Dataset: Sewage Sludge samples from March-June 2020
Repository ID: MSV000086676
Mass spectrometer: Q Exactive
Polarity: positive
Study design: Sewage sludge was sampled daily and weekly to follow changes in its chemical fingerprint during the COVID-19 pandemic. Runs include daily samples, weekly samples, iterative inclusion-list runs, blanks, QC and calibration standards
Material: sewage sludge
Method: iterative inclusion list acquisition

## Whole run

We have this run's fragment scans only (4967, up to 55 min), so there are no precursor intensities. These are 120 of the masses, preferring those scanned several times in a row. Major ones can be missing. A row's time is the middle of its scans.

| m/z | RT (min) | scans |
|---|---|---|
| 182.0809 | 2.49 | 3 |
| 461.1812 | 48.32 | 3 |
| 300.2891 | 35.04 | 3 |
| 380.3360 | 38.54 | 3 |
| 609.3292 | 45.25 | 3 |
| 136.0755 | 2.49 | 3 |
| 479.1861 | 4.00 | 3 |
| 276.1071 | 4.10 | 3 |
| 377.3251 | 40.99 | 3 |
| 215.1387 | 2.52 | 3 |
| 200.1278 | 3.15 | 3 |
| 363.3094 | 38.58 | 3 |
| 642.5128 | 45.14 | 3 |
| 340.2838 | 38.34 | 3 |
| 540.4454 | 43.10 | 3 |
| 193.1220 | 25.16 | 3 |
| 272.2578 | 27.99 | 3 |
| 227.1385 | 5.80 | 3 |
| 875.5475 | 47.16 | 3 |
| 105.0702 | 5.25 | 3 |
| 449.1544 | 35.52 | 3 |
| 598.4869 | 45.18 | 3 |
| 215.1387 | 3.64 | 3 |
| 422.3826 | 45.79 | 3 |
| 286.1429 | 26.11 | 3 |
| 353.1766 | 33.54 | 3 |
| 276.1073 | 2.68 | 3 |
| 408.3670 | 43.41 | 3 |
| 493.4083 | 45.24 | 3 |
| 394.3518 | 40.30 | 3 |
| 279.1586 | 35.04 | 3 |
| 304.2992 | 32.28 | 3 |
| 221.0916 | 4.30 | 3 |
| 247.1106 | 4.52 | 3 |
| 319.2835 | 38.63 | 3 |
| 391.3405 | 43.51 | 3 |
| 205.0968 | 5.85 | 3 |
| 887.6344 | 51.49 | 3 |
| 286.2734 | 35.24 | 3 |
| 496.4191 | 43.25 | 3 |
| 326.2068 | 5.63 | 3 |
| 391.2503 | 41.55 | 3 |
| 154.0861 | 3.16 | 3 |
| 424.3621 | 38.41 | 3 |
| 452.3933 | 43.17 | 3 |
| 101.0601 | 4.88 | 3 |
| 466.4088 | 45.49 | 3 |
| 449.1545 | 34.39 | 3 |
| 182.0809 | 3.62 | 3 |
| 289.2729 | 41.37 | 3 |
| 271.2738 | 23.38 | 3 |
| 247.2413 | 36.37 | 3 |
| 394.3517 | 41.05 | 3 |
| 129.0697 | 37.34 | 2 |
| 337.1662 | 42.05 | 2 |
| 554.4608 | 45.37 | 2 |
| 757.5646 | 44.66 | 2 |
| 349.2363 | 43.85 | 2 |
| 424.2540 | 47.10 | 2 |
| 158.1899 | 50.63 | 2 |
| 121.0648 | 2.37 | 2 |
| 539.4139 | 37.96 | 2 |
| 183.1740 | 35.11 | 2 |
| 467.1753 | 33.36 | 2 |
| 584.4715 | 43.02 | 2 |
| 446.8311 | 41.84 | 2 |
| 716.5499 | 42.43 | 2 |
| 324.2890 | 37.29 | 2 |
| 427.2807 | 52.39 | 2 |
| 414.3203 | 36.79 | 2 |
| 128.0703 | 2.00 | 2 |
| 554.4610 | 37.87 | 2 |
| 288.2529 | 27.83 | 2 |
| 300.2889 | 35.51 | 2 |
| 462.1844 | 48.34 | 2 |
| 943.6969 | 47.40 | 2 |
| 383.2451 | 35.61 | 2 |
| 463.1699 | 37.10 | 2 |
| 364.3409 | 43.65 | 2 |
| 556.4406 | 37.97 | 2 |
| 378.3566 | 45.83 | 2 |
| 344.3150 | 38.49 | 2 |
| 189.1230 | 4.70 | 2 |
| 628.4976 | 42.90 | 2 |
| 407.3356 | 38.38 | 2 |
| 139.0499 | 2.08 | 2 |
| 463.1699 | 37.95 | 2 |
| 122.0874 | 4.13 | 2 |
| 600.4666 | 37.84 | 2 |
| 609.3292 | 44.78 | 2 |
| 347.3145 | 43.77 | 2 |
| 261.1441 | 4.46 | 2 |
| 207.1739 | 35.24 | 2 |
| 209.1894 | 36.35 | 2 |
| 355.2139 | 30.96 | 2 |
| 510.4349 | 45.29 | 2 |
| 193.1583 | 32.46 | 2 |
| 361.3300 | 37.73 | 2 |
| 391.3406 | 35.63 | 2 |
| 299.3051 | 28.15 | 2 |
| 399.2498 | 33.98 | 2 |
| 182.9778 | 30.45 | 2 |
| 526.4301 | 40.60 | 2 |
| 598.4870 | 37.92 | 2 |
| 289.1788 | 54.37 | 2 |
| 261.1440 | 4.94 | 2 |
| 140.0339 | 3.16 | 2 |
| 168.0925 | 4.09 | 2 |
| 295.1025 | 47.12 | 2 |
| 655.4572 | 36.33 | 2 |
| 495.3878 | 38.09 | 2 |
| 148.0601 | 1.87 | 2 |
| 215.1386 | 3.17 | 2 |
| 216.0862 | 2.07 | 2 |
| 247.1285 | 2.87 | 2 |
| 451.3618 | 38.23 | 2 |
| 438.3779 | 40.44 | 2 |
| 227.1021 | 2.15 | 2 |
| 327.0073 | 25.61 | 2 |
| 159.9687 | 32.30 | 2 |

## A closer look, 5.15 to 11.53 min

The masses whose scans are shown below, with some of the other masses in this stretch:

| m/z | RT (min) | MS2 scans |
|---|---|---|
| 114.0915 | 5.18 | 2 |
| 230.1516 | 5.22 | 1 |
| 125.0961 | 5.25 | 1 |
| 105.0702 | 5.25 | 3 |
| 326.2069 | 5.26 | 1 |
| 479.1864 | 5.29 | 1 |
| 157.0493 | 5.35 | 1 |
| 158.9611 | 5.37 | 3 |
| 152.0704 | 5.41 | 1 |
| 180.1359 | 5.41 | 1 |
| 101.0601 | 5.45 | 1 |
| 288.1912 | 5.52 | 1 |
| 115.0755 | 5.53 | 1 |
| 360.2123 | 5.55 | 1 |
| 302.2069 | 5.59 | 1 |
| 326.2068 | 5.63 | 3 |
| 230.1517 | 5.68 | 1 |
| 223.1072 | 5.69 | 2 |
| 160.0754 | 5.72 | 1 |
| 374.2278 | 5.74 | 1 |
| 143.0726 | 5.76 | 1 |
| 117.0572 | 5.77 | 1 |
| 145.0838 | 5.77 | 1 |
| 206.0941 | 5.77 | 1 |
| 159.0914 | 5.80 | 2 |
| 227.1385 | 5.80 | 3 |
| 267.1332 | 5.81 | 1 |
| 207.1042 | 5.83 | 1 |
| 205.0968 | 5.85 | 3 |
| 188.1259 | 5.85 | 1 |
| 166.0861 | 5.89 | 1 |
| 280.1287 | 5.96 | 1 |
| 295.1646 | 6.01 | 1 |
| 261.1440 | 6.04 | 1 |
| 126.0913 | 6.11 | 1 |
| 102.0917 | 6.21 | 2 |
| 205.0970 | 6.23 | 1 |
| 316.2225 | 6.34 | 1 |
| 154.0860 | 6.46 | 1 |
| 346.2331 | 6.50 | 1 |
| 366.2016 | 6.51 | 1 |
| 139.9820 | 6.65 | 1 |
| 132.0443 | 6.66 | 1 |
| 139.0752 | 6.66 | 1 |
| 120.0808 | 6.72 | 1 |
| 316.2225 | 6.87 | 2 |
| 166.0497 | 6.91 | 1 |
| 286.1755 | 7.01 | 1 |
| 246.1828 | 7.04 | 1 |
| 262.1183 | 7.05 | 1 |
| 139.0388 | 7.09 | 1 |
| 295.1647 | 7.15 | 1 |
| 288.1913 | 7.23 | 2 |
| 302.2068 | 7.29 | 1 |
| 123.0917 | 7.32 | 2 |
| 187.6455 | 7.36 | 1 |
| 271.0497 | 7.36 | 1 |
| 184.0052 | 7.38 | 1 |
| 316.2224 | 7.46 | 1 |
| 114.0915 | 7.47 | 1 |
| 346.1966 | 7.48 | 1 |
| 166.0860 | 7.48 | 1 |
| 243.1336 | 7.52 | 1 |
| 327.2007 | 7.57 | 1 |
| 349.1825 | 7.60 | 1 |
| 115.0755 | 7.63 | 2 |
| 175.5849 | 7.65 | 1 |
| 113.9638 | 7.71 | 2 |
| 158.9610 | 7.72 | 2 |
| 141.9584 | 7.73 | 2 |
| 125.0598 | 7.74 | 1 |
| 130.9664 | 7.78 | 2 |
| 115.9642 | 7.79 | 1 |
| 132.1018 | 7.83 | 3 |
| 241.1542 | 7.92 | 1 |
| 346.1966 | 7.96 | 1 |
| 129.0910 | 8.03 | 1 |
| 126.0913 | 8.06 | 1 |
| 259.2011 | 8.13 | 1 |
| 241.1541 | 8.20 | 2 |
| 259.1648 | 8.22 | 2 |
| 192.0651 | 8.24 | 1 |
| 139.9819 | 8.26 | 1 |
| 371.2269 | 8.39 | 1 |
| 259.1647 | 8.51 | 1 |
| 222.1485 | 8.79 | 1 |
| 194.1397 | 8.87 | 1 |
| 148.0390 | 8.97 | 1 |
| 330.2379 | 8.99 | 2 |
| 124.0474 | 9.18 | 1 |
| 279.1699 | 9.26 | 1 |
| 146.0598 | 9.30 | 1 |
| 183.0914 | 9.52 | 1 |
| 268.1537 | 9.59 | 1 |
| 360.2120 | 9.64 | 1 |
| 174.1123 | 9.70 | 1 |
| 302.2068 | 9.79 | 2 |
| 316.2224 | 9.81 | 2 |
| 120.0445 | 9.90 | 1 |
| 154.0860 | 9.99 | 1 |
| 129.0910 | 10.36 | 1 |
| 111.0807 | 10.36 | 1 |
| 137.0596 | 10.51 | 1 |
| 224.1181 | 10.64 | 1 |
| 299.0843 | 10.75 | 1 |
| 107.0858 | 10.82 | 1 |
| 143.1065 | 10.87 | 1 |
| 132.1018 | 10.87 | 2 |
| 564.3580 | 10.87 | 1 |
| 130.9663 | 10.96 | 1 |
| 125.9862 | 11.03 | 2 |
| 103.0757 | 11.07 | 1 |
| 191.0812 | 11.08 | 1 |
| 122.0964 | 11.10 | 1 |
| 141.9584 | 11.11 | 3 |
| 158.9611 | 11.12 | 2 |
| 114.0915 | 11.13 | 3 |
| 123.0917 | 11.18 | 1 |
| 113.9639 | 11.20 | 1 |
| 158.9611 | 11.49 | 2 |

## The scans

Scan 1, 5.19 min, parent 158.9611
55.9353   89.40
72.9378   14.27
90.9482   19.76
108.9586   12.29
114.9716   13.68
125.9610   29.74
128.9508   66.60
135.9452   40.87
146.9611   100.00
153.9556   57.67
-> Likely inorganic or metal-containing ion.

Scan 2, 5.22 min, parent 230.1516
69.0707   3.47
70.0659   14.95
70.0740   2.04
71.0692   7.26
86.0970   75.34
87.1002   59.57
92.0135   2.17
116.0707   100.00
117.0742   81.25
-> Low-mass fragments fit 116.0707 C5H10NO2+, 86.0970 C5H12N+. Commonly read as 86.0970 (leucine or isoleucine immonium), though other structures fit. Formula: undetermined. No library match.

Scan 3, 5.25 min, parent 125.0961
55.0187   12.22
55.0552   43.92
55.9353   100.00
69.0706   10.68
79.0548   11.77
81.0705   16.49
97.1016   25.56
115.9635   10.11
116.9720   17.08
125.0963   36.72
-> Ion formula C8H13O+; adduct and structure open.

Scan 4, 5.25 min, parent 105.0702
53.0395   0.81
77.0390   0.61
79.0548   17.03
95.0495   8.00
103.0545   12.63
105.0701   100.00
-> Low-mass fragments fit 103.0545 C8H7+, 79.0548 C6H7+. Formula: undetermined. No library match.

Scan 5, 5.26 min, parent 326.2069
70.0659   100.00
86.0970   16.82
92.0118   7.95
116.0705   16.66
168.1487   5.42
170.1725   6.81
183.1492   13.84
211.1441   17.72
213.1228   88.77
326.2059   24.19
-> Tentatively Ile-Pro-Pro, CCC(C)C(N)C(=O)N1CCCC1C(=O)N1CCCC1C(=O)O or a related isomer (C16H27N3O4, [M+H]+).
Fragment ions:
- 70.0659 = C4H8N+
- 86.0970 = C5H12N+
- 116.0705 = C5H10NO2+
- 183.1492 = C10H19N2O+
- 211.1441 = C11H19N2O2+
- 213.1228 = C10H17N2O3+
- 326.2059 = precursor

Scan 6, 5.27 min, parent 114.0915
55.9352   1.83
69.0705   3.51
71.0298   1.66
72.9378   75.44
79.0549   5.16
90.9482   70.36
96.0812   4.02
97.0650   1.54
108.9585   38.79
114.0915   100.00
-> Ion formula probably C6H12NO+. Some main peaks are unassigned, so the spectrum may be mixed.

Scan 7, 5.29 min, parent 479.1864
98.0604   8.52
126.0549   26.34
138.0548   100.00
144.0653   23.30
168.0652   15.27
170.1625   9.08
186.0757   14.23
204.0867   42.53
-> Likely (NAG)(NAM)-None, CC(=O)NC1C(OC2C(CO)OC(O)C(NC(C)=O)C2OC(C)C(=O)O)OC(CO)C(O)C1O or a close isomer (C19H32N2O13, [M+H-H2O]+).
Fragment ions:
- 98.0604 = C5H8NO+
- 126.0549 = C6H8NO2+
- 138.0548 = C7H8NO2+
- 144.0653 = C6H10NO3+
- 168.0652 = C8H10NO3+
- 186.0757 = C8H12NO4+
- 204.0867 = C8H14NO5+
Ranked candidates:
- (NAG)(NAM)-None, CC(=O)NC1C(OC2C(CO)OC(O)C(NC(C)=O)C2OC(C)C(=O)O)OC(CO)C(O)C1O as [M+H-H2O]+: 0.48
- (NAG)(anNAM)-None, CC(=O)NC1C(OC2C3COC(O3)C(NC(C)=O)C2OC(C)C(=O)O)OC(CO)C(O)C1O as [M+H]+: 0.07
- beta-MurNAc-(1->4)-GlcpNAc, CC(=O)NC1C(O)OC(CO)C(OC2OC(CO)C(O)C(OC(C)C(=O)O)C2NC(C)=O)C1O as [M+H-H2O]+: 0.07
- CC(=O)NC1C(OC(=O)C(C)OC2C(O)C(CO)OC(O)C2NC(C)=O)OC(CO)C(O)C1O as [M+H-H2O]+: 0.03
- none of these: 0.35

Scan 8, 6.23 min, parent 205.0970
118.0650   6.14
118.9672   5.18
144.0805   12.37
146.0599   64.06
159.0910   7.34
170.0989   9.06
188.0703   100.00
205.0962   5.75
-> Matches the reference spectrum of Tryptophan. Formula C11H12N2O2, ion [M+H]+, structure NC(Cc1c[nH]c2ccccc12)C(=O)O. The spectrum does not separate it from O=C(O)CNCc1c[nH]c2ccccc12.
Fragment ions:
- 118.0650 = C8H8N+ (loss of C3H5NO2)
- 144.0805 = C10H10N+ (loss of CH3NO2)
- 146.0599 = C9H8NO+ (loss of C2H5NO)
- 159.0910 = C10H11N2+ (loss of CH2O2)
- 188.0703 = C11H10NO2+ (loss of NH3)
- 205.0962 = precursor

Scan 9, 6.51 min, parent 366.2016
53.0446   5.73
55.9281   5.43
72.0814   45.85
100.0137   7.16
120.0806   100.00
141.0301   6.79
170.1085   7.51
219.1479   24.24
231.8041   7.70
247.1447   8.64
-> C18H28N3O5+; most likely C18H27N3O5 as [M+H]+. No structure assigned.
Fragment ions:
- 72.0814 = C4H10N+
- 120.0806 = C8H10N+
- 141.0301 = C5H5N2O3+
- 247.1447 = C14H19N2O2+
Ranked candidates for C18H27N3O5 [M+H]+:
- Phe-Val-Thr, CC(C)C(NC(=O)C(N)Cc1ccccc1)C(=O)NC(C(=O)O)C(C)O: 0.21
- Val-Phe-Thr, CC(C)C(N)C(=O)NC(Cc1ccccc1)C(=O)NC(C(=O)O)C(C)O: 0.06
- none of these: 0.73

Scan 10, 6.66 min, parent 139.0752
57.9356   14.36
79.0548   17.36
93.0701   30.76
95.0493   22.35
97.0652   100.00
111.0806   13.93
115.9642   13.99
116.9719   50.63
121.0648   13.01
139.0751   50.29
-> Ion formula C8H11O2+; adduct and structure open.
Fragment ions:
- 79.0548 = C6H7+ (loss of C2H4O2)
- 93.0701 = C7H9+ (loss of CH2O2)
- 95.0493 = C6H7O+ (loss of C2H4O)
- 97.0652 = C6H9O+ (loss of C2H2O)
- 111.0806 = C7H11O+ (loss of CO)
- 121.0648 = C8H9O+ (loss of H2O)
- 139.0751 = precursor

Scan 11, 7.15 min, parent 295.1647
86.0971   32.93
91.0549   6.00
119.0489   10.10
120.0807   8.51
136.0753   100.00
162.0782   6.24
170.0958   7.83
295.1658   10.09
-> Likely Ile-Tyr, CCC(C)C(N)C(=O)NC(Cc1ccc(O)cc1)C(=O)O or a close isomer (C15H22N2O4, [M+H]+).
Fragment ions:
- 86.0971 = C5H12N+
- 91.0549 = C7H7+
- 119.0489 = C8H7O+
- 120.0807 = C8H10N+
- 136.0753 = C8H10NO+
- 170.0958 = C12H12N+
- 295.1658 = precursor

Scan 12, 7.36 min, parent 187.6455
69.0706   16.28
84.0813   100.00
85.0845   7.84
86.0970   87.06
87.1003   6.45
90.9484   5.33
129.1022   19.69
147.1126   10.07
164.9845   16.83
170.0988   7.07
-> Formula: undetermined. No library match.

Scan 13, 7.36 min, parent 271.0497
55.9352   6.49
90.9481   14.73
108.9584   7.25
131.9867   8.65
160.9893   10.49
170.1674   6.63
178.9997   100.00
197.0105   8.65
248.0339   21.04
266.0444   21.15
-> Probably not a sample metabolite as such: iron adduct ion, FeC10H17NO4+.

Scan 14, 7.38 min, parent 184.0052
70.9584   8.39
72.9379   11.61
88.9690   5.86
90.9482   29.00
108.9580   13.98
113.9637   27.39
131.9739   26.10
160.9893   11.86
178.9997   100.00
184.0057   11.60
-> Likely inorganic or metal-containing ion.

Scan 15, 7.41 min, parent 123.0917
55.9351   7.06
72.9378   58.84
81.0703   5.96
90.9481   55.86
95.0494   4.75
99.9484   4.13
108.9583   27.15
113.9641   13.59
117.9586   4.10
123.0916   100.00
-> Ion formula probably C7H11N2+. The call may need more than this one scan. Some main peaks are unassigned, so the spectrum may be mixed.

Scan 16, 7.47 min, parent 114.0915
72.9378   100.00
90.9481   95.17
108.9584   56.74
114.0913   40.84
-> Ion formula probably C6H12NO+. Some main peaks are unassigned, so the spectrum may be mixed.

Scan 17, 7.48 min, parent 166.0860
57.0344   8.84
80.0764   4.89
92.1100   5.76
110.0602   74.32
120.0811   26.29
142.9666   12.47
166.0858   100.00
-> Tentatively parapropamol, CCC(=O)Nc1ccc(O)cc1 (C9H11NO2, [M+H]+).
Fragment ions:
- 57.0344 = C3H5O+
- 110.0602 = C6H8NO+ (loss of C3H4O)
- 120.0811 = C8H10N+ (loss of CH2O2)
- 166.0858 = precursor
Ranked candidates for C9H11NO2 [M+H]+:
- parapropamol, CCC(=O)Nc1ccc(O)cc1: 0.62
- none of these: 0.38

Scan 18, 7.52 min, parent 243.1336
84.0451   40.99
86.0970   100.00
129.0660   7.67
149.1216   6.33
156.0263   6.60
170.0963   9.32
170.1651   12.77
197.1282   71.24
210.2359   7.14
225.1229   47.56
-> C11H19N2O4+; most likely C11H18N2O4 as [M+H]+. No structure assigned.
Fragment ions:
- 84.0451 = C4H6NO+
- 86.0970 = C5H12N+
- 129.0660 = C5H9N2O2+
- 197.1282 = C10H17N2O2+ (loss of CH2O2)
- 225.1229 = C11H17N2O3+ (loss of H2O)
Ranked candidates for C11H18N2O4 [M+H]+:
- 3-(5-butan-2-yl-3,6-dioxopiperazin-2-yl)propanoic acid, CCC(C)C1NC(=O)C(CCC(=O)O)NC1=O: 0.04
- PyroglutamylIsoleucine, CCC(C)C(NC(=O)C1CCC(=O)N1)C(=O)O: 0.04
- Pyroglutamylleucine, CC(C)CC(NC(=O)C1CCC(=O)N1)C(=O)O: 0.04
- none of these: 0.88

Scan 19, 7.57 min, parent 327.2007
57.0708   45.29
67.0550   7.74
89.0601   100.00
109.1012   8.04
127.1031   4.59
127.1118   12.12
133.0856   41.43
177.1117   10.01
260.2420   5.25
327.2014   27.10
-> C14H30O8, seen as [M+H]+; assigned to heptaethylene glycol, OCCOCCOCCOCCOCCOCCOCCO.
Fragment ions:
- 57.0708 = C4H9+
- 67.0550 = C5H7+
- 89.0601 = C4H9O2+
- 109.1012 = C8H13+
- 127.1118 = C8H15O+
- 133.0856 = C6H13O3+
- 177.1117 = C8H17O4+
- 327.2014 = precursor
Ranked candidates for C14H30O8 [M+H]+:
- heptaethylene glycol, OCCOCCOCCOCCOCCOCCOCCO: 0.93
- none of these: 0.07

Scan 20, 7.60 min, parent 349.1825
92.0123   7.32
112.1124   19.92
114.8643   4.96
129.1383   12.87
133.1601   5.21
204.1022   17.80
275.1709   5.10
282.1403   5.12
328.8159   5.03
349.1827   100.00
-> Elutes with scan 19, and the two masses fit one molecule, C14H30O8, as [M+H]+ there and [M+Na]+ here. That would make the ion C14H30NaO8+.

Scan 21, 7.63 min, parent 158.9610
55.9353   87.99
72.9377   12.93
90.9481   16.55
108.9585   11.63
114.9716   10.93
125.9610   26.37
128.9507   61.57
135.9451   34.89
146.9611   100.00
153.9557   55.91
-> Likely inorganic or metal-containing ion.

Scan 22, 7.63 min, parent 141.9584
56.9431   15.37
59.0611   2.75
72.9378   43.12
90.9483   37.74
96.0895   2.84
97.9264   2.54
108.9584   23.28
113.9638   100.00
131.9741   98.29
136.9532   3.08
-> Likely inorganic or metal-containing ion.

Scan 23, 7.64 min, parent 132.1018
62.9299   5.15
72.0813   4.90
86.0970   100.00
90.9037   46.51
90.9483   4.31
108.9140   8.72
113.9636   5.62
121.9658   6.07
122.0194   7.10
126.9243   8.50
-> Tentatively Leucine, CC(C)CC(N)C(=O)O or a related isomer (C6H13NO2, [M+H]+). Likely class: Carboxylic acids and derivatives.
Fragment ions:
- 72.0813 = C4H10N+ (loss of C2H4O2)
- 86.0970 = C5H12N+ (loss of CH2O2)

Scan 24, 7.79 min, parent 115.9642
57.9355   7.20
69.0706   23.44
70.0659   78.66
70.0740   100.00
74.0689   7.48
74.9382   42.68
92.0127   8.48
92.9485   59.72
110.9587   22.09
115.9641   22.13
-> Likely inorganic or metal-containing ion. A better scan would help confirm this.

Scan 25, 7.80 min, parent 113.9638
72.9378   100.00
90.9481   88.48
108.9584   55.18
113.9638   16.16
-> Probably not a sample metabolite as such: iron adduct ion, FeC2H4NO+.

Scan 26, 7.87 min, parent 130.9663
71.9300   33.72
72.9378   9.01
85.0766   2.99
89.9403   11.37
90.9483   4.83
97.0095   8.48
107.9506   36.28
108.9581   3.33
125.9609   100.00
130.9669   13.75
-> Likely inorganic or metal-containing ion.

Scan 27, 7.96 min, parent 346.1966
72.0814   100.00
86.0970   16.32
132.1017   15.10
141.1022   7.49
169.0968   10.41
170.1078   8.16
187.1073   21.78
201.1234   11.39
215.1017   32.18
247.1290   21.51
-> Tentatively Val-Asp-Ile, CCC(C)C(NC(=O)C(CC(=O)O)NC(=O)C(N)C(C)C)C(=O)O or a related isomer (C15H27N3O6, [M+H]+).
Fragment ions:
- 72.0814 = C4H10N+
- 86.0970 = C5H12N+
- 132.1017 = C6H14NO2+
- 141.1022 = C7H13N2O+
- 169.0968 = C8H13N2O2+
- 187.1073 = C8H15N2O3+
- 201.1234 = C9H17N2O3+
- 247.1290 = C10H19N2O5+ (loss of C5H9NO)
Ranked candidates for C15H27N3O6 [M+H]+:
- Val-Asp-Ile, CCC(C)C(NC(=O)C(CC(=O)O)NC(=O)C(N)C(C)C)C(=O)O: 0.15
- Val-Asp-Leu, CC(C)CC(NC(=O)C(CC(=O)O)NC(=O)C(N)C(C)C)C(=O)O: 0.06
- none of these: 0.79

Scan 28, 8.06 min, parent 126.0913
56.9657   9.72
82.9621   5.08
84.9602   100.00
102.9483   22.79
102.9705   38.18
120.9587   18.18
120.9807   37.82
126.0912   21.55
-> Ion formula probably C7H12NO+. The call may need more than this one scan. Some main peaks are unassigned, so the spectrum may be mixed.

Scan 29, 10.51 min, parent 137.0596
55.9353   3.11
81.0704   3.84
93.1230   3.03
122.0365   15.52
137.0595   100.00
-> Ion formula C8H9O2+; adduct and structure open.
Fragment ions:
- 81.0704 = C6H9+ (loss of C2O2)
- 122.0365 = C7H6O2+•
- 137.0595 = precursor
Ranked candidates:
- Syringol, COc1cccc(OC)c1O as [M+H-H2O]+: 0.06
- Phenylacetic acid, O=C(O)Cc1ccccc1 as [M+H]+: 0.03
- 2-(hydroxymethyl)-6-methoxyphenol, COc1cccc(CO)c1O as [M+H-H2O]+: 0.03
- 2-Methoxytropone, COc1cccccc1=O as [M+H]+: 0.03
- none of these: 0.85

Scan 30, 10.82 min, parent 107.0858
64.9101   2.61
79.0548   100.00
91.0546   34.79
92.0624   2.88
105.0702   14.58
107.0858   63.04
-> Losses from the precursor: C2H4 to 79.0548. Low-mass fragments fit 105.0702 C8H9+, 91.0546 C7H7+, 79.0548 C6H7+. Commonly read as 91.0546 (benzyl or tropylium), though other structures fit. Formula: undetermined. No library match.

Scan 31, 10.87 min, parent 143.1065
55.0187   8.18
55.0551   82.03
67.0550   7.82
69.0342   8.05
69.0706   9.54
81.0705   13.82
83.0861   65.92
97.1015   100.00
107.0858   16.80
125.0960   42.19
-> Tentatively gamma-Octanolactone, CCCCC1CCC(=O)O1 (C8H14O2, [M+H]+).
Fragment ions:
- 55.0187 = C3H3O+ (loss of C5H12O)
- 55.0551 = C4H7+ (loss of C4H8O2)
- 67.0550 = C5H7+ (loss of C3H8O2)
- 69.0342 = C4H5O+ (loss of C4H10O)
- 69.0706 = C5H9+ (loss of C3H6O2)
- 81.0705 = C6H9+ (loss of C2H6O2)
- 83.0861 = C6H11+ (loss of C2H4O2)
- 97.1015 = C7H13+ (loss of CH2O2)
- 107.0858 = C8H11+ (loss of 2 H2O)
- 125.0960 = C8H13O+ (loss of H2O)
Ranked candidates for C8H14O2 [M+H]+:
- gamma-Octanolactone, CCCCC1CCC(=O)O1: 0.50
- CCCC1CCCC(=O)O1: 0.17
- none of these: 0.33

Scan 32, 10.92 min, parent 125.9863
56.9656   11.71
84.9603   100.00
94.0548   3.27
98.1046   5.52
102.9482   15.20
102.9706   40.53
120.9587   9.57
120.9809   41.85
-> Likely inorganic or metal-containing ion.

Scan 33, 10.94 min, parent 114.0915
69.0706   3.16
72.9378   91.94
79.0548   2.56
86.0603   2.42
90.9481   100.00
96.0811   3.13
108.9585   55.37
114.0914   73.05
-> Ion formula probably C6H12NO+. Some main peaks are unassigned, so the spectrum may be mixed.

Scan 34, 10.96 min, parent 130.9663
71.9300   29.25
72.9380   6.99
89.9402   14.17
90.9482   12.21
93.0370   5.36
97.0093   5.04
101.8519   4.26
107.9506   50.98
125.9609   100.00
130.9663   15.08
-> Likely inorganic or metal-containing ion.

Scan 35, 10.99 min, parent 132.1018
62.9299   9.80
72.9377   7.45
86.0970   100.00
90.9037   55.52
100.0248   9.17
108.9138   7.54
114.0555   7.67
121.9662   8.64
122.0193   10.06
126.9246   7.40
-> Tentatively Leucine, CC(C)CC(N)C(=O)O or a related isomer (C6H13NO2, [M+H]+).
Fragment ions:
- 86.0970 = C5H12N+ (loss of CH2O2)

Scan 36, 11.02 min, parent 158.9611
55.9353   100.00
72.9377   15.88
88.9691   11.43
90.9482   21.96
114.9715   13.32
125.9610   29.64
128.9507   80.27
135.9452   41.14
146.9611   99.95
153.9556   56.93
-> Likely inorganic or metal-containing ion.

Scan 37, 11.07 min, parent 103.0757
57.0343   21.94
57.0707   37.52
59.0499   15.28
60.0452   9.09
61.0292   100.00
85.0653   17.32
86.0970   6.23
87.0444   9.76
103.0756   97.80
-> C5H11O2+; most likely C5H10O2 as [M+H]+. No structure assigned.
Fragment ions:
- 57.0343 = C3H5O+ (loss of C2H6O)
- 57.0707 = C4H9+ (loss of CH2O2)
- 59.0499 = C3H7O+ (loss of C2H4O)
- 61.0292 = C2H5O2+ (loss of C3H6)
- 85.0653 = C5H9O+ (loss of H2O)
- 87.0444 = C4H7O2+ (loss of CH4)
- 103.0756 = precursor
Ranked candidates for C5H10O2 [M+H]+:
- 2,4-dimethyloxetan-2-ol, CC1CC(C)(O)O1: 0.09
- Isopropyl acetate, CC(=O)OC(C)C: 0.03
- none of these: 0.88

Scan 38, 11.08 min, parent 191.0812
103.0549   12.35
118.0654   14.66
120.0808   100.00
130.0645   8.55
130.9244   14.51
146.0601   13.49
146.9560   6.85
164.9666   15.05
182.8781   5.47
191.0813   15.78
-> Ion formula probably C10H11N2O2+. The call may need more than this one scan.
Fragment ions:
- 103.0549 = C8H7+ (loss of C2H4N2O2)
- 118.0654 = C8H8N+ (loss of C2H3NO2)
- 120.0808 = C8H10N+ (loss of C2HNO2)
- 130.0645 = C9H8N+ (loss of CH3NO2)
- 146.0601 = C9H8NO+ (loss of CH3NO)
- 191.0813 = precursor
Ranked candidates for C10H10N2O2 [M+H]+:
- 5-benzylhydantoin, O=C1NC(=O)C(Cc2ccccc2)N1: 0.26
- none of these: 0.74

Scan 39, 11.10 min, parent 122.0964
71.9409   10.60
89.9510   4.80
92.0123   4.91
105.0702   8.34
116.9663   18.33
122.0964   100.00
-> Ion formula probably C8H12N+. A better scan would help confirm this.

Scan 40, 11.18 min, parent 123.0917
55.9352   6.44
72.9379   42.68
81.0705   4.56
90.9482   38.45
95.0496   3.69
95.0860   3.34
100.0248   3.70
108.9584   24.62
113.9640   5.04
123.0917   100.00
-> Ion formula probably C7H11N2+. The call may need more than this one scan. Some main peaks are unassigned, so the spectrum may be mixed.

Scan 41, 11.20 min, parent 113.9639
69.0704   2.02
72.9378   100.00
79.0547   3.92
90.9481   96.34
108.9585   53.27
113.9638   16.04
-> Probably not a sample metabolite as such: iron adduct ion, FeC2H4NO+.

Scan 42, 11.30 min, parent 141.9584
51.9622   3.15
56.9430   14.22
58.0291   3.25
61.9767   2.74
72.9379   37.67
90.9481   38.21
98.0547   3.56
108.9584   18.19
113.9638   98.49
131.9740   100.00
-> Likely inorganic or metal-containing ion.

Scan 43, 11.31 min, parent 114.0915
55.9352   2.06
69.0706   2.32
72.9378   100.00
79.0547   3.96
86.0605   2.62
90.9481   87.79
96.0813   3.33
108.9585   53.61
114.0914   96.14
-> Ion formula probably C6H12NO+. Some main peaks are unassigned, so the spectrum may be mixed.

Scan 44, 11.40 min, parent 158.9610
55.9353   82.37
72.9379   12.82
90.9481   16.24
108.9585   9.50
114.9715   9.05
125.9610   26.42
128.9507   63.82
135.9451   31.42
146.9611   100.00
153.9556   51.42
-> Likely inorganic or metal-containing ion.

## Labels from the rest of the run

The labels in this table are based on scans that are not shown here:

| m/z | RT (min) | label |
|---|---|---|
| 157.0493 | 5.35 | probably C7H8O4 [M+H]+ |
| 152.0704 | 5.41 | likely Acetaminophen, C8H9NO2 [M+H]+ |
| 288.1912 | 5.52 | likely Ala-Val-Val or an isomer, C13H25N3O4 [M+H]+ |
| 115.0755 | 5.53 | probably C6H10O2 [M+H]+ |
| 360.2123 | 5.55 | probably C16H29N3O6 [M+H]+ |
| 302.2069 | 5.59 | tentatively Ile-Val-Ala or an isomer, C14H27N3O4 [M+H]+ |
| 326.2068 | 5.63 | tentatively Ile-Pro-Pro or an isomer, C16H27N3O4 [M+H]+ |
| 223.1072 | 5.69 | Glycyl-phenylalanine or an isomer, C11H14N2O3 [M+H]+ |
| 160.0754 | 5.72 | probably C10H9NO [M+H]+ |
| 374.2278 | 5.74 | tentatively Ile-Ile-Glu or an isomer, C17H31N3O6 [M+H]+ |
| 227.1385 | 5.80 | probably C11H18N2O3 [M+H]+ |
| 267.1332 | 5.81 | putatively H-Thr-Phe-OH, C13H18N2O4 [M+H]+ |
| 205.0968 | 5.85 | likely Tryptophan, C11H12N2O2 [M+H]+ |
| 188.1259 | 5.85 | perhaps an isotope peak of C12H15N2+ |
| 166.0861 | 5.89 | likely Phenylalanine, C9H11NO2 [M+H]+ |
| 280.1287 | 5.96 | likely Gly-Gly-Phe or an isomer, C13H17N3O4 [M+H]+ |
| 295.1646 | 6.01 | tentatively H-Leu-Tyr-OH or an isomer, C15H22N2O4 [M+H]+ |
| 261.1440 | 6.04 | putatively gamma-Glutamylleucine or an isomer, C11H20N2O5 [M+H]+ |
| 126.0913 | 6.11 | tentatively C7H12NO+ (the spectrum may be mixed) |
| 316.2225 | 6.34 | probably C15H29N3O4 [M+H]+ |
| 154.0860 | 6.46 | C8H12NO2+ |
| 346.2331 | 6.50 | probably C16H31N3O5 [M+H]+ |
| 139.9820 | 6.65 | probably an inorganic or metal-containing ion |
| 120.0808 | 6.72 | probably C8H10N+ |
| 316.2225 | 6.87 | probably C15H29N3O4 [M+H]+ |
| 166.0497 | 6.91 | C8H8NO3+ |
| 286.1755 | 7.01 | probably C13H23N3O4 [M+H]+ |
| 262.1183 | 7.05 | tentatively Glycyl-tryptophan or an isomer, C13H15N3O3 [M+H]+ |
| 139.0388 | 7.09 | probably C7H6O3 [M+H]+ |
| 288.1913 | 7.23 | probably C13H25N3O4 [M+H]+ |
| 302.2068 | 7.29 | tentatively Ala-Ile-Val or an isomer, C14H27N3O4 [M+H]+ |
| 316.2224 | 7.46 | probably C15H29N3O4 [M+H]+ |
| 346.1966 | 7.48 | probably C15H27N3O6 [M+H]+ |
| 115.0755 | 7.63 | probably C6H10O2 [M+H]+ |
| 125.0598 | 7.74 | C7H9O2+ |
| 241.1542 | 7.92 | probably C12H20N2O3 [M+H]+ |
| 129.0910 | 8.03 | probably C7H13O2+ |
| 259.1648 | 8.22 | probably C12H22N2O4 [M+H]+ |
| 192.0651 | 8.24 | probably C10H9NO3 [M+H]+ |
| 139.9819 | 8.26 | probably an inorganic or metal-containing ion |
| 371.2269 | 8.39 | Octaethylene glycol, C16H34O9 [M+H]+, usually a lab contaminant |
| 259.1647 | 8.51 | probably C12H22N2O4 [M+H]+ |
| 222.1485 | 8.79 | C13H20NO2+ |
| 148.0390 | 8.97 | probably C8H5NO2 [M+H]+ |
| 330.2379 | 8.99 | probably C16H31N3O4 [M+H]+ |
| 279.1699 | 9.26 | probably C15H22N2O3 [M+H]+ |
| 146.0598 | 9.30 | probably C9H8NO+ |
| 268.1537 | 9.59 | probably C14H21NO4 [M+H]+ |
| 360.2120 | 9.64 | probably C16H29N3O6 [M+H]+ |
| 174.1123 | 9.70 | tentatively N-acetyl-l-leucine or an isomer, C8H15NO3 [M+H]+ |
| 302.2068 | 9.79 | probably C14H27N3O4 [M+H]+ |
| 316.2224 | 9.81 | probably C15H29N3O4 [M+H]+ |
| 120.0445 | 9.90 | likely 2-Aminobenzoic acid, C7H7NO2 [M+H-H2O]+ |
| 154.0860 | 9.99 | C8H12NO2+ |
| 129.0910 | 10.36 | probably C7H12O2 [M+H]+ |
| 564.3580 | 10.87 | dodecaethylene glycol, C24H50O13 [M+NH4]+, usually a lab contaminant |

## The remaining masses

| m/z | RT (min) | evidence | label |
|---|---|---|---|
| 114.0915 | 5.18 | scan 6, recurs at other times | tentatively C6H12NO+ (the spectrum may be mixed) (perhaps background, or a peak's tail) |
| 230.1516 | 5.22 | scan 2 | unknown |
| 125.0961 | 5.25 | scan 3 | probably C8H13O+ |
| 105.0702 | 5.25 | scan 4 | unknown |
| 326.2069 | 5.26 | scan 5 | tentatively Ile-Pro-Pro or an isomer, C16H27N3O4 [M+H]+ |
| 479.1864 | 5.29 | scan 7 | likely (NAG)(NAM)-None or an isomer, C19H32N2O13 [M+H-H2O]+ |
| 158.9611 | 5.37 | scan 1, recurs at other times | probably an inorganic or metal-containing ion (perhaps background, or a peak's tail) |
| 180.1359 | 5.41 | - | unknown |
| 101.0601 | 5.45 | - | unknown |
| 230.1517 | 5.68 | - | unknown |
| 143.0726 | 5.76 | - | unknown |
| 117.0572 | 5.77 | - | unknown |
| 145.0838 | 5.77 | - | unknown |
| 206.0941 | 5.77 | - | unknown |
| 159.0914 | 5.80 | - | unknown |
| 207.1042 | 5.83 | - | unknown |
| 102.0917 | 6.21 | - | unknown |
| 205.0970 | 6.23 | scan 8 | putatively Tryptophan or an isomer, C11H12N2O2 [M+H]+ |
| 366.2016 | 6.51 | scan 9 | probably C18H27N3O5 [M+H]+ |
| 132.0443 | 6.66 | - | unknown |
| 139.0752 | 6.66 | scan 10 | C8H11O2+ |
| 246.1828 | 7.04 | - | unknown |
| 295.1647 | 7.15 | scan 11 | likely Ile-Tyr or an isomer, C15H22N2O4 [M+H]+ |
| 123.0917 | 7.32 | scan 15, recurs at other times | tentatively C7H11N2+ (the spectrum may be mixed) (perhaps background, or a peak's tail) |
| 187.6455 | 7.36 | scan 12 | unknown |
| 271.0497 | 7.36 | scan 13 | probably an iron adduct ion |
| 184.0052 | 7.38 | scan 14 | probably an inorganic or metal-containing ion |
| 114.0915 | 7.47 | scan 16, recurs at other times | tentatively C6H12NO+ (the spectrum may be mixed) (perhaps background, or a peak's tail) |
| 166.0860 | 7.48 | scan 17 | tentatively parapropamol, C9H11NO2 [M+H]+ |
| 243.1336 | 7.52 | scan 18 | probably C11H18N2O4 [M+H]+ |
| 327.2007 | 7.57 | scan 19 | heptaethylene glycol, C14H30O8 [M+H]+, usually a lab contaminant |
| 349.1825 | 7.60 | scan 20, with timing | probably [M+Na]+ of the molecule that gives 327.2007 (heptaethylene glycol), usually a lab contaminant |
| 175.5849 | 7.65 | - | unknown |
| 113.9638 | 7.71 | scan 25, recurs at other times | probably an iron adduct ion (perhaps background, or a peak's tail) |
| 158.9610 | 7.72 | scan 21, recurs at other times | probably an inorganic or metal-containing ion (perhaps background, or a peak's tail) |
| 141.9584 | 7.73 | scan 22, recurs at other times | probably an inorganic or metal-containing ion (perhaps background, or a peak's tail) |
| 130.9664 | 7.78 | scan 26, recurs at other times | probably an inorganic or metal-containing ion (perhaps background, or a peak's tail) |
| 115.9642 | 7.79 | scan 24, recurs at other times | probably an inorganic or metal-containing ion (perhaps background, or a peak's tail) |
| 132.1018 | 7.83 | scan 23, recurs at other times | tentatively Leucine or an isomer, C6H13NO2 [M+H]+ (perhaps background, or a peak's tail) |
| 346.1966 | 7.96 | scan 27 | tentatively Val-Asp-Ile or an isomer, C15H27N3O6 [M+H]+ |
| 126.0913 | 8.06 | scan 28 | tentatively C7H12NO+ (the spectrum may be mixed) |
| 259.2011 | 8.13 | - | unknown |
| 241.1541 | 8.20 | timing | probably [M+H-H2O]+ of the molecule that gives 259.1648 (C12H22N2O4) |
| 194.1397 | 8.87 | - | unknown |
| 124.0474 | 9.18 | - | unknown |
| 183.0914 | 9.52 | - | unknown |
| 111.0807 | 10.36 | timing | probably [M+H-H2O]+ of the molecule that gives 129.0910 (C7H12O2) |
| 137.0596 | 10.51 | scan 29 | C8H9O2+ |
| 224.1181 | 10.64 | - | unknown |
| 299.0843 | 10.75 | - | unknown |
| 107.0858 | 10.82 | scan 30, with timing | probably [M+H-2H2O]+ of the molecule that gives 143.1065 (tentatively gamma-Octanolactone) |
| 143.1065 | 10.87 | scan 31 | tentatively gamma-Octanolactone, C8H14O2 [M+H]+ |
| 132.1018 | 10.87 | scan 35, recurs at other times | tentatively Leucine or an isomer, C6H13NO2 [M+H]+ (perhaps background, or a peak's tail) |
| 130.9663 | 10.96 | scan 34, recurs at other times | probably an inorganic or metal-containing ion (perhaps background, or a peak's tail) |
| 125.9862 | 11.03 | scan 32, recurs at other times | probably an inorganic or metal-containing ion (perhaps background, or a peak's tail) |
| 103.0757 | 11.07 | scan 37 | probably C5H10O2 [M+H]+ |
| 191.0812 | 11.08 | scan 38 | tentatively C10H11N2O2+ |
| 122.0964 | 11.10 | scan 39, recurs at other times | tentatively C8H12N+ (perhaps background, or a peak's tail) |
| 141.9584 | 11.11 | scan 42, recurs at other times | probably an inorganic or metal-containing ion (perhaps background, or a peak's tail) |
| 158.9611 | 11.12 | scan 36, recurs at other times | probably an inorganic or metal-containing ion (perhaps background, or a peak's tail) |
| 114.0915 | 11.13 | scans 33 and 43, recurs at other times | tentatively C6H12NO+ (the spectrum may be mixed) (perhaps background, or a peak's tail) |
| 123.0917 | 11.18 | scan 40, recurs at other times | tentatively C7H11N2+ (the spectrum may be mixed) (perhaps background, or a peak's tail) |
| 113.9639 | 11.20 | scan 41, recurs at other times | probably an iron adduct ion (perhaps background, or a peak's tail) |
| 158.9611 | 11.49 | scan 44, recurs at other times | probably an inorganic or metal-containing ion (perhaps background, or a peak's tail) |

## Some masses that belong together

- At 7.57 min, 2 masses probably come from one molecule, heptaethylene glycol (C14H30O8), usually a lab contaminant: 327.2007 [M+H]+ and 349.1825 [M+Na]+.
- At 8.22 min, 2 masses probably come from one molecule, C12H22N2O4: 259.1648 [M+H]+ and 241.1541 [M+H-H2O]+.
- At 10.36 min, 2 masses probably come from one molecule, C7H12O2: 129.0910 [M+H]+ and 111.0807 [M+H-H2O]+.
- At 10.87 min, 2 masses probably come from one molecule, tentatively gamma-Octanolactone (C8H14O2): 143.1065 [M+H]+ and 107.0858 [M+H-2H2O]+.